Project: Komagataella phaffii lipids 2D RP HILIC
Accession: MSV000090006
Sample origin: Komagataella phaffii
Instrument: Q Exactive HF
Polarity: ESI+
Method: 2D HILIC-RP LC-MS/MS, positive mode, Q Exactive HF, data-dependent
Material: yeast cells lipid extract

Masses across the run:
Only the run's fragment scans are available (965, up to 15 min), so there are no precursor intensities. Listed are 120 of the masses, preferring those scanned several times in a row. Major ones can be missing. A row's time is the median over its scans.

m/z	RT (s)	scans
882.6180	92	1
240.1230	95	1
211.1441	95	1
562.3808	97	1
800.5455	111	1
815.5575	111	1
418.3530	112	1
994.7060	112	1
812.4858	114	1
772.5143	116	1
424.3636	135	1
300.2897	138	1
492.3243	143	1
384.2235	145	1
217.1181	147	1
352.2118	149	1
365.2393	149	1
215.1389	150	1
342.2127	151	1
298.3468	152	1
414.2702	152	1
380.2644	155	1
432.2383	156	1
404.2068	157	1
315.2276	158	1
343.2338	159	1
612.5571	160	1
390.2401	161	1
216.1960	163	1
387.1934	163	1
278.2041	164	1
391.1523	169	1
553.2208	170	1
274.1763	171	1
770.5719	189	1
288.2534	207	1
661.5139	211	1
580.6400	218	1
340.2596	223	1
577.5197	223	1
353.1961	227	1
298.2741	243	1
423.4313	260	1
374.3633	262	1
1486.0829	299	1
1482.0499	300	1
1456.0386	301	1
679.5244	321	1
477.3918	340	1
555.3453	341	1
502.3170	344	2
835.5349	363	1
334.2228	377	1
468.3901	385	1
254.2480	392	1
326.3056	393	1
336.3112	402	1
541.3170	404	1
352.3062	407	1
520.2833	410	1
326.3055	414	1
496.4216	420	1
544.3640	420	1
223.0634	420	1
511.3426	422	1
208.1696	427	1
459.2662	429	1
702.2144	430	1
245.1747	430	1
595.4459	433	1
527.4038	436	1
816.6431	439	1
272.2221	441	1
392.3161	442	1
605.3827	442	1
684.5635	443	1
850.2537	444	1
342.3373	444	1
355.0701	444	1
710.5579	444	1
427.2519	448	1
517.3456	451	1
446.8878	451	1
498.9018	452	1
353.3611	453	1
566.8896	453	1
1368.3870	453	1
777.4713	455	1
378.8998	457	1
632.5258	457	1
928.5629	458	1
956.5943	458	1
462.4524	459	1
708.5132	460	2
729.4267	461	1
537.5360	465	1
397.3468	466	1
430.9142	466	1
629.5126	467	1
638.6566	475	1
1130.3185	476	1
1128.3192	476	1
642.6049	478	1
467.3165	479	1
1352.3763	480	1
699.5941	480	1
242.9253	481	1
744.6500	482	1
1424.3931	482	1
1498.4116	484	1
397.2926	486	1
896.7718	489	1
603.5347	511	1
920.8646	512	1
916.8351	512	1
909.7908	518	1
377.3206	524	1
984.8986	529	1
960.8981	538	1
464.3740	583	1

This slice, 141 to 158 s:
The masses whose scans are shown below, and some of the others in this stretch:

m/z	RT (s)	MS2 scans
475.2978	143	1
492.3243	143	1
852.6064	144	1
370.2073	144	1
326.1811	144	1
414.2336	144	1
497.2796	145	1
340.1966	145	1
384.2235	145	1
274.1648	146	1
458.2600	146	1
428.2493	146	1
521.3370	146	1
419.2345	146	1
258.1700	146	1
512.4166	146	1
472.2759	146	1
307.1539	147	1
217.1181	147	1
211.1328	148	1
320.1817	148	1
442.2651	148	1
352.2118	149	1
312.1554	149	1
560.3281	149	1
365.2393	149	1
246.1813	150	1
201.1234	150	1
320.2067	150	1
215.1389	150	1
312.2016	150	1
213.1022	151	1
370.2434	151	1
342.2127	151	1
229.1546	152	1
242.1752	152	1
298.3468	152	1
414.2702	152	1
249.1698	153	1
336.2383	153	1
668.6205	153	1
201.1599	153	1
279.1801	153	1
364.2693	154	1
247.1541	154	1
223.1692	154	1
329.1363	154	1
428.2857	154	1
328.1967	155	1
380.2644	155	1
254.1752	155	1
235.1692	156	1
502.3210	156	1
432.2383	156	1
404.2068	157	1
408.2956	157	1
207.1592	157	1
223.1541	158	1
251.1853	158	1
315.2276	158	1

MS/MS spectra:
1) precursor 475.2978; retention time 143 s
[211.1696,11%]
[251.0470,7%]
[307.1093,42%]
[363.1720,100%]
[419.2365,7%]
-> [M+H]+ of C28H43O4P; best candidate, uncertain: bis(2,4-ditert-butylphenyl) hydrogen phosphate, CC(C)(C)c1ccc(OP(=O)(O)Oc2ccc(C(C)(C)C)cc2C(C)(C)C)c(C(C)(C)C)c1. Likely class: Organic phosphoric acids and derivatives.
Fragment ions: 251.0470: C12H12O4P+ | 307.1093: C16H20O4P+ | 363.1720: C20H28O4P+ | 419.2365: C24H36O4P+
Possible structures for C28H43O4P [M+H]+ (probability): bis(2,4-ditert-butylphenyl) hydrogen phosphate, CC(C)(C)c1ccc(OP(=O)(O)Oc2ccc(C(C)(C)C)cc2C(C)(C)C)c(C(C)(C)C)c1, p=58% | not listed, p=42%

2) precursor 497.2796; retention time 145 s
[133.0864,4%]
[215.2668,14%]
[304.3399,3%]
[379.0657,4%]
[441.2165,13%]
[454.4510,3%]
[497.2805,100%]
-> Elutes with scan 1, and the two masses fit one molecule, C28H43O4P, as [M+H]+ there and [M+Na]+ here. So this ion is probably C28H43NaO4P+.

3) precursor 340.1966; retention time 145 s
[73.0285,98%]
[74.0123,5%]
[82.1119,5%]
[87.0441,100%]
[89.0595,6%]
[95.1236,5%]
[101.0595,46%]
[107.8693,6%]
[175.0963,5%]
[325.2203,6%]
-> C14H30NO8+; most likely C14H26O8 as [M+NH4]+. No structure assigned.
Fragment ions: 73.0285: C3H5O2+ | 87.0441: C4H7O2+ | 89.0595: C4H9O2+ | 101.0595: C5H9O2+ | 175.0963: C8H15O4+
Possible structures for C14H26O8 [M+NH4]+ (probability): CC(=O)OCCOCCOCCOCCOCCOC(C)=O, p=13% | O=CCOCCOCCOCCOCCOCCOCC=O, p=6% | CCOC(=O)CCOCCOCCOCCOCCC(=O)O, p=5% | O=C(O)CCOCCOCCOCCOCCC1OCCO1, p=4% | not listed, p=72%

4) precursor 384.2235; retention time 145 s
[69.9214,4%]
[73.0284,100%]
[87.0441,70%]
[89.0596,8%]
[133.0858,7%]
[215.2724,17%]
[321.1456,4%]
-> Ion formula probably C16H34NO9+. This spectrum alone may not be enough to confirm it.
Fragment ions: 73.0284: C3H5O2+ | 87.0441: C4H7O2+ | 89.0596: C4H9O2+ | 133.0858: C6H13O3+

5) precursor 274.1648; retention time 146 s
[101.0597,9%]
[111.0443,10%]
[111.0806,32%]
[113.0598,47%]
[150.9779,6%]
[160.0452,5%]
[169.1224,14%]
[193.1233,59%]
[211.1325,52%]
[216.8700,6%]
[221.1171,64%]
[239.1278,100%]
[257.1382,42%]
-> Composition C13H24NO5+; not identified further.
Fragment ions: 101.0597: C5H9O2+ | 111.0443: C6H7O2+ | 111.0806: C7H11O+ | 113.0598: C6H9O2+ | 169.1224: C10H17O2+ | 193.1233: C12H17O2+ | 211.1325: C12H19O3+ | 221.1171: C13H17O3+ | 239.1278: C13H19O4+ | 257.1382: C13H21O5+

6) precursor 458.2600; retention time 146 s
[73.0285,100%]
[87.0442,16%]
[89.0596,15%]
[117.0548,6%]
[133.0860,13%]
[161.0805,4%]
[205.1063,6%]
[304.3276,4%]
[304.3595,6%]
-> C19H40NO11+; most likely C19H36O11 as [M+NH4]+. No structure assigned. Likely class: Carboxylic acids and derivatives.
Fragment ions: 73.0285: C3H5O2+ | 87.0442: C4H7O2+ | 89.0596: C4H9O2+ | 117.0548: C5H9O3+ | 133.0860: C6H13O3+ | 161.0805: C7H13O4+ | 205.1063: C9H17O5+

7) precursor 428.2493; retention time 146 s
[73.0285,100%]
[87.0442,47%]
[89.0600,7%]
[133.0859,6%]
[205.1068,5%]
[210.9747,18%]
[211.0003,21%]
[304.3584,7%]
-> Formula candidates: C18H38NO10+, score 0.40. By mass alone: 133.0859 C6H13O3+, 89.0600 C4H9O2+, 87.0442 C4H7O2+, 73.0285 C3H5O2+.

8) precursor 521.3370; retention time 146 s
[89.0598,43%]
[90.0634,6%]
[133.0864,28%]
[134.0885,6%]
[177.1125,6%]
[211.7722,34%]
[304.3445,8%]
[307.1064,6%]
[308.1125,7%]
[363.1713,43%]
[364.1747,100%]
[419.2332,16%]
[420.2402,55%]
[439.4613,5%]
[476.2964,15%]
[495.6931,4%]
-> Ion formula probably C22H50NO12+. What was isolated is the M+1 isotope of that ion.

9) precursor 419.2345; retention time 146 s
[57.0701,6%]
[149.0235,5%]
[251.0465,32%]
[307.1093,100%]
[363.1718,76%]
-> Composition C24H36O4P+; not identified further. Likely class: Organic phosphoric acids and derivatives. Possibly formed in the source.
Fragment ions: 57.0701: C4H9+ | 251.0465: C12H12O4P+ | 307.1093: C16H20O4P+ | 363.1718: C20H28O4P+

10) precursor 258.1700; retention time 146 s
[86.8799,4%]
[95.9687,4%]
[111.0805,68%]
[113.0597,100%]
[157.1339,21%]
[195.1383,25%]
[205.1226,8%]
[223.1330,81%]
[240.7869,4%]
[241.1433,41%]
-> Composition C13H24NO4+; not identified further.
Fragment ions: 111.0805: C7H11O+ | 113.0597: C6H9O2+ | 195.1383: C12H19O2+ | 205.1226: C13H17O2+ | 223.1330: C13H19O3+ | 241.1433: C13H21O4+

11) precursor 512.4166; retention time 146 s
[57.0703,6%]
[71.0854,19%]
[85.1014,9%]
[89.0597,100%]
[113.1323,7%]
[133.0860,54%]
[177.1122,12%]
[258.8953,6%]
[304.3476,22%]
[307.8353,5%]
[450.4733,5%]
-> Likely Dodecylheptaglycol, CCCCCCCCCCCCOCCOCCOCCOCCOCCOCCOCCO or a close isomer (C26H54O8, [M+NH4]+). Likely class: Organooxygen compounds.
Fragment ions: 57.0703: C4H9+ | 71.0854: C5H11+ | 85.1014: C6H13+ | 89.0597: C4H9O2+ | 113.1323: C8H17+ | 133.0860: C6H13O3+ | 177.1122: C8H17O4+

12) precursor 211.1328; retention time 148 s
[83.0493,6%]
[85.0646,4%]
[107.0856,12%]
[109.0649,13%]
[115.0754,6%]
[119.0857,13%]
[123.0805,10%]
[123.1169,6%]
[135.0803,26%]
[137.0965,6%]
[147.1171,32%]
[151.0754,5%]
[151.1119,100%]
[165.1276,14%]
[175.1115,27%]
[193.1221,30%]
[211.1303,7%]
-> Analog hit: 3-hydroxy-4-decenoic acid | CCCCCC=CC(O)CC(=O)O | [M+H-H2O]+ | delta +42.0106 | +C2H2O. Ion formula C12H19O3+. The formula is firmer than the structure.
Fragment ions: 83.0493: C5H7O+ | 85.0646: C5H9O+ | 107.0856: C8H11+ | 109.0649: C7H9O+ | 123.0805: C8H11O+ | 123.1169: C9H15+ | 135.0803: C9H11O+ | 137.0965: C9H13O+ | 151.0754: C9H11O2+ | 151.1119: C10H15O+ | 165.1276: C11H17O+ | 175.1115: C12H15O+ | 193.1221: C12H17O2+

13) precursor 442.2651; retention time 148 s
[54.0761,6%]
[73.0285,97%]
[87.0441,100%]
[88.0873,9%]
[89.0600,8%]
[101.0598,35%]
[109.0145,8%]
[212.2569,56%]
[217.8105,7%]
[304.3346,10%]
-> [M+NH4]+ of C19H36O10; a weak lead is CCOC(=O)CCOCCOCCOCCOCCOCCOCCOC(C)=O or something close to it.
Fragment ions: 73.0285: C3H5O2+ | 87.0441: C4H7O2+ | 89.0600: C4H9O2+ | 101.0598: C5H9O2+
Possible structures (probability): CCOC(=O)CCOCCOCCOCCOCCOCCOCCOC(C)=O as [M+NH4]+, p=40% | NCCOCCOCCOCCOCCOCCOCCOCCOCCC(=O)O as [M+H]+, p=11% | CCOC(=O)CCOCCOCCOCCOCCOCCOCCC(=O)OC as [M+NH4]+, p=6% | not listed, p=43%

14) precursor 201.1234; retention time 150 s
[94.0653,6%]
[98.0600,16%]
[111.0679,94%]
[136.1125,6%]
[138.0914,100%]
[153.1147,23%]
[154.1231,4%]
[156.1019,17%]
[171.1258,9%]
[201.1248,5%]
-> Ion formula probably C9H17N2O3+.
Fragment ions: 94.0653: C6H8N+ | 98.0600: C5H8NO+ | 138.0914: C8H12NO+ | 156.1019: C8H14NO2+ | 201.1248: C9H17N2O3+ precursor

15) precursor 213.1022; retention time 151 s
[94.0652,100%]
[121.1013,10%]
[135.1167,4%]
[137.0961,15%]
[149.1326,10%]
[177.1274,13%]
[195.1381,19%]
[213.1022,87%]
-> 1,3-Diphenylurea, O=C(Nc1ccccc1)Nc1ccccc1; C13H12N2O, [M+H]+. No standard was run. Likely class: Benzene and substituted derivatives.
Fragment ions: 94.0652: C6H8N+ (piece *Nc1ccccc1) | 213.1022: C13H13N2O+ precursor
Possible structures for C13H12N2O [M+H]+ (probability): 1,3-Diphenylurea, O=C(Nc1ccccc1)Nc1ccccc1, p=100% | not listed, p=0%

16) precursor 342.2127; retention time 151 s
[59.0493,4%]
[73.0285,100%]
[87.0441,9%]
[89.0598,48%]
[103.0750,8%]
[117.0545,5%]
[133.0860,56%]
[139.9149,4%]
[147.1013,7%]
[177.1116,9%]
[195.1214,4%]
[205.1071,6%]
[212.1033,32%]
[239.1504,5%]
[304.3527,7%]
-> C14H32NO8+; most likely C14H28O8 as [M+NH4]+. No structure assigned.
Fragment ions: 59.0493: C3H7O+ | 73.0285: C3H5O2+ | 87.0441: C4H7O2+ | 89.0598: C4H9O2+ | 103.0750: C5H11O2+ | 117.0545: C5H9O3+ | 133.0860: C6H13O3+ | 147.1013: C7H15O3+ | 177.1116: C8H17O4+
Possible structures for C14H28O8 [M+NH4]+ (probability): COCCOCCOCCOCCOCCOCCOC=O, p=17% | not listed, p=83%

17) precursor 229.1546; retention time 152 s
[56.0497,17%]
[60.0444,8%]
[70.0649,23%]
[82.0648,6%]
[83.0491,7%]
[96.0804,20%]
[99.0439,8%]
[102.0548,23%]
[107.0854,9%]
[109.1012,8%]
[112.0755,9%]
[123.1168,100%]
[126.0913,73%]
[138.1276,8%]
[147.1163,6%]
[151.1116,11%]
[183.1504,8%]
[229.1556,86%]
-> Ion formula probably C11H21N2O3+. This spectrum alone may not be enough to confirm it.
Fragment ions: 56.0497: C3H6N+ | 60.0444: C2H6NO+ | 70.0649: C4H8N+ | 82.0648: C5H8N+ | 83.0491: C5H7O+ | 96.0804: C6H10N+ | 99.0439: C5H7O2+ | 102.0548: C4H8NO2+ | 107.0854: C8H11+ | 109.1012: C8H13+ | 112.0755: C6H10NO+ | 123.1168: C9H15+ | 126.0913: C7H12NO+ | 138.1276: C9H16N+ | 151.1116: C10H15O+ | 229.1556: C11H21N2O3+ precursor

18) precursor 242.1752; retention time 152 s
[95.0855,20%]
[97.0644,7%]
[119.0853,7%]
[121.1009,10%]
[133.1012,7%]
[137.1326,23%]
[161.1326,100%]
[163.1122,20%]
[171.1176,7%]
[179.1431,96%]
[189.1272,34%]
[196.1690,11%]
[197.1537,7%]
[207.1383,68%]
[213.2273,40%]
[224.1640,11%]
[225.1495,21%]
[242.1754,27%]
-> Composition C13H24NO3+; not identified further.
Fragment ions: 95.0855: C7H11+ | 97.0644: C6H9O+ | 119.0853: C9H11+ | 121.1009: C9H13+ | 133.1012: C10H13+ | 137.1326: C10H17+ | 161.1326: C12H17+ | 163.1122: C11H15O+ | 171.1176: C13H15+ | 179.1431: C12H19O+ | 189.1272: C13H17O+ | 196.1690: C12H22NO+ | 197.1537: C12H21O2+ | 207.1383: C13H19O2+ | 224.1640: C13H22NO2+ | 225.1495: C13H21O3+ | 242.1754: C13H24NO3+ precursor

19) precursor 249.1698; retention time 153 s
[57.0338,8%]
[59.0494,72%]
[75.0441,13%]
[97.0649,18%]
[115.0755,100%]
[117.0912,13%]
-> C12H25O5+; most likely C12H24O5 as [M+H]+. No structure assigned. Likely class: Organooxygen compounds.
Fragment ions: 57.0338: C3H5O+ | 59.0494: C3H7O+ | 75.0441: C3H7O2+ | 97.0649: C6H9O+ | 115.0755: C6H11O2+ | 117.0912: C6H13O2+

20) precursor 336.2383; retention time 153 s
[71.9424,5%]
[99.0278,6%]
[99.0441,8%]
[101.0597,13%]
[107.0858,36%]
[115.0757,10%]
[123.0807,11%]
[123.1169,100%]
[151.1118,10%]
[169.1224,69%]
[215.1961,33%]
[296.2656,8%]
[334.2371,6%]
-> Ion formula probably C16H34NO6+. This spectrum alone may not be enough to confirm it.
Fragment ions: 99.0441: C5H7O2+ | 101.0597: C5H9O2+ | 107.0858: C8H11+ | 115.0757: C6H11O2+ | 123.0807: C8H11O+ | 123.1169: C9H15+ | 151.1118: C10H15O+ | 169.1224: C10H17O2+

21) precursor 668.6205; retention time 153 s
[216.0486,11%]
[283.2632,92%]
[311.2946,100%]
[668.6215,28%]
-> Ion formula probably C41H82NO5+.
Fragment ions: 283.2632: C18H35O2+ | 311.2946: C20H39O2+ | 668.6215: C41H82NO5+ precursor

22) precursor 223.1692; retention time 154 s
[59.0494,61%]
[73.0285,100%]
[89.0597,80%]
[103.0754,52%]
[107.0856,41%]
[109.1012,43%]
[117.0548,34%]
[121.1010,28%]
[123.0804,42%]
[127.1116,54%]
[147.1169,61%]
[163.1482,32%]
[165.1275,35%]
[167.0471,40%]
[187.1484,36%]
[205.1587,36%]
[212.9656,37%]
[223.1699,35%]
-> C14H23O2+; most likely C14H22O2 as [M+H]+. No structure assigned.
Fragment ions: 59.0494: C3H7O+ | 73.0285: C3H5O2+ | 103.0754: C5H11O2+ | 107.0856: C8H11+ | 109.1012: C8H13+ | 121.1010: C9H13+ | 123.0804: C8H11O+ | 127.1116: C8H15O+ | 147.1169: C11H15+ | 163.1482: C12H19+ | 165.1275: C11H17O+ | 187.1484: C14H19+ | 205.1587: C14H21O+ | 223.1699: C14H23O2+ precursor

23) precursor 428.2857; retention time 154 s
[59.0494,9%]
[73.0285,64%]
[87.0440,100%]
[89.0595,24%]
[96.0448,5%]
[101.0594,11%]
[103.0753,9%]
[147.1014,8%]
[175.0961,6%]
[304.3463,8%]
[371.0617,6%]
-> Formula candidates: C19H42NO9+, score 0.82. If right, neutral C19H38O9, [M+NH4]+. If C19H42NO9+: peaks explained: 175.0961 C8H15O4+, 147.1014 C7H15O3+, 103.0753 C5H11O2+, 101.0594 C5H9O2+, 89.0595 C4H9O2+, 87.0440 C4H7O2+, 73.0285 C3H5O2+, 59.0494 C3H7O+.

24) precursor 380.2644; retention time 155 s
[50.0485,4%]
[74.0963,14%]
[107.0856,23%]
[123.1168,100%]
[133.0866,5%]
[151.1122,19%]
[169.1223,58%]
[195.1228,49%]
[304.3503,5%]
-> Level 4: C18H38NO7+.
Fragment ions: 107.0856: C8H11+ | 123.1168: C9H15+ | 133.0866: C6H13O3+ | 151.1122: C10H15O+ | 169.1223: C10H17O2+ | 195.1228: C8H19O5+

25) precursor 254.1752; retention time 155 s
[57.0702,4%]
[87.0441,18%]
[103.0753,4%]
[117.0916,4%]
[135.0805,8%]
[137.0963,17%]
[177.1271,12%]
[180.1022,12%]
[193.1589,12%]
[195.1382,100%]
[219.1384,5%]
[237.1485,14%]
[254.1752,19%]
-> Composition C14H24NO3+; not identified further.
Fragment ions: 57.0702: C4H9+ | 87.0441: C4H7O2+ | 103.0753: C5H11O2+ | 117.0916: C6H13O2+ | 135.0805: C9H11O+ | 137.0963: C9H13O+ | 177.1271: C12H17O+ | 180.1022: C10H14NO2+ | 193.1589: C13H21O+ | 195.1382: C12H19O2+ | 219.1384: C14H19O2+ | 237.1485: C14H21O3+ | 254.1752: C14H24NO3+ precursor

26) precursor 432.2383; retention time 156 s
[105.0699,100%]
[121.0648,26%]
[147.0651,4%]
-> Composition C24H34NO6+; not identified further.
Fragment ions: 105.0699: C8H9+ | 121.0648: C8H9O+ | 147.0651: C6H11O4+

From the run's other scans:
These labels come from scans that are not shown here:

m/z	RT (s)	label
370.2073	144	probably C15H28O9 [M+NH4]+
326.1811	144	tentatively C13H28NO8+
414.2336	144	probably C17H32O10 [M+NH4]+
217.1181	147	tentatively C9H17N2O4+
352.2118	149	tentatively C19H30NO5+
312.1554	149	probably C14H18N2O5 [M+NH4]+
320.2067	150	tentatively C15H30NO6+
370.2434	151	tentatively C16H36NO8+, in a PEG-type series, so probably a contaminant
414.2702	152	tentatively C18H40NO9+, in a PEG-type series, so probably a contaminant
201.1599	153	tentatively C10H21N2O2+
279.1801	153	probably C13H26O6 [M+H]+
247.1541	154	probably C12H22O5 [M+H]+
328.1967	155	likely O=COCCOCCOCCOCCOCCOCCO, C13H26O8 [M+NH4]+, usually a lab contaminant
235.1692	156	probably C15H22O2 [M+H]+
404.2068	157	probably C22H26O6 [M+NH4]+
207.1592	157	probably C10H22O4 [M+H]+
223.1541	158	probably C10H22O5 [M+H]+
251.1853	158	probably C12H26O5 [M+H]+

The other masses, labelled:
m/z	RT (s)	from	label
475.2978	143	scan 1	tentatively bis(2,4-ditert-butylphenyl) hydrogen phosphate, C28H43O4P [M+H]+, usually a lab contaminant
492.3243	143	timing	probably [M+NH4]+ of the molecule that gives 475.2978 (C28H43O4P), usually a lab contaminant
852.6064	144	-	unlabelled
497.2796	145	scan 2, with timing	probably [M+Na]+ of the molecule that gives 475.2978 (C28H43O4P), usually a lab contaminant
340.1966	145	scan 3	probably C14H26O8 [M+NH4]+, in a PEG-type series, so probably a contaminant
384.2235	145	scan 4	tentatively C16H34NO9+, in a PEG-type series, so probably a contaminant
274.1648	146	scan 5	C13H24NO5+
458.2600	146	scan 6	probably C19H36O11 [M+NH4]+
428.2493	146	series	likely a PEG-type polymer or detergent, in a series with steps of C2H4O
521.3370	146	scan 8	perhaps an isotope peak of C22H50NO12+
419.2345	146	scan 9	C24H36O4P+
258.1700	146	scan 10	C13H24NO4+
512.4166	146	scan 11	likely Dodecylheptaglycol or an isomer, C26H54O8 [M+NH4]+, usually a lab contaminant
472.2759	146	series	likely a PEG-type polymer or detergent, in a series with steps of C2H4O
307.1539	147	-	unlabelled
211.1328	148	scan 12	C12H19O3+
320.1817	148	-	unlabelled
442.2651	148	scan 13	tentatively CCOC(=O)CCOCCOCCOCCOCCOCCOCCOC(C)=O or an isomer, C19H36O10 [M+NH4]+, usually a lab contaminant
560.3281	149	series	likely a PEG-type polymer or detergent, in a series with steps of C2H4O
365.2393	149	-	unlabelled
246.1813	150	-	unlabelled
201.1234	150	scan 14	tentatively C9H17N2O3+
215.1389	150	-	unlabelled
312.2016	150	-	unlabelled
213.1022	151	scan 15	1,3-Diphenylurea, C13H12N2O [M+H]+, usually a lab contaminant
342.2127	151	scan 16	probably C14H28O8 [M+NH4]+
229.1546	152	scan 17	tentatively C11H21N2O3+
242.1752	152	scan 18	C13H24NO3+
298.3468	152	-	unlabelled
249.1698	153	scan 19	probably C12H24O5 [M+H]+
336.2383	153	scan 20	tentatively C16H34NO6+
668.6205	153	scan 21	tentatively C41H82NO5+
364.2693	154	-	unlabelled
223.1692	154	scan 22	probably C14H22O2 [M+H]+
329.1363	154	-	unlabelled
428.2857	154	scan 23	unlabelled
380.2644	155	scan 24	C18H38NO7+
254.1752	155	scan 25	C14H24NO3+
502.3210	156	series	likely a PEG-type polymer or detergent, in a series with steps of C2H4O
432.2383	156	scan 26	C24H34NO6+
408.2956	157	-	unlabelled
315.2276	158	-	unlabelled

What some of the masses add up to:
- At 143 s, 3 masses probably come from one molecule, tentatively bis(2,4-ditert-butylphenyl) hydrogen phosphate (C28H43O4P), usually a lab contaminant: 475.2978 [M+H]+, 497.2796 [M+Na]+ and 492.3243 [M+NH4]+.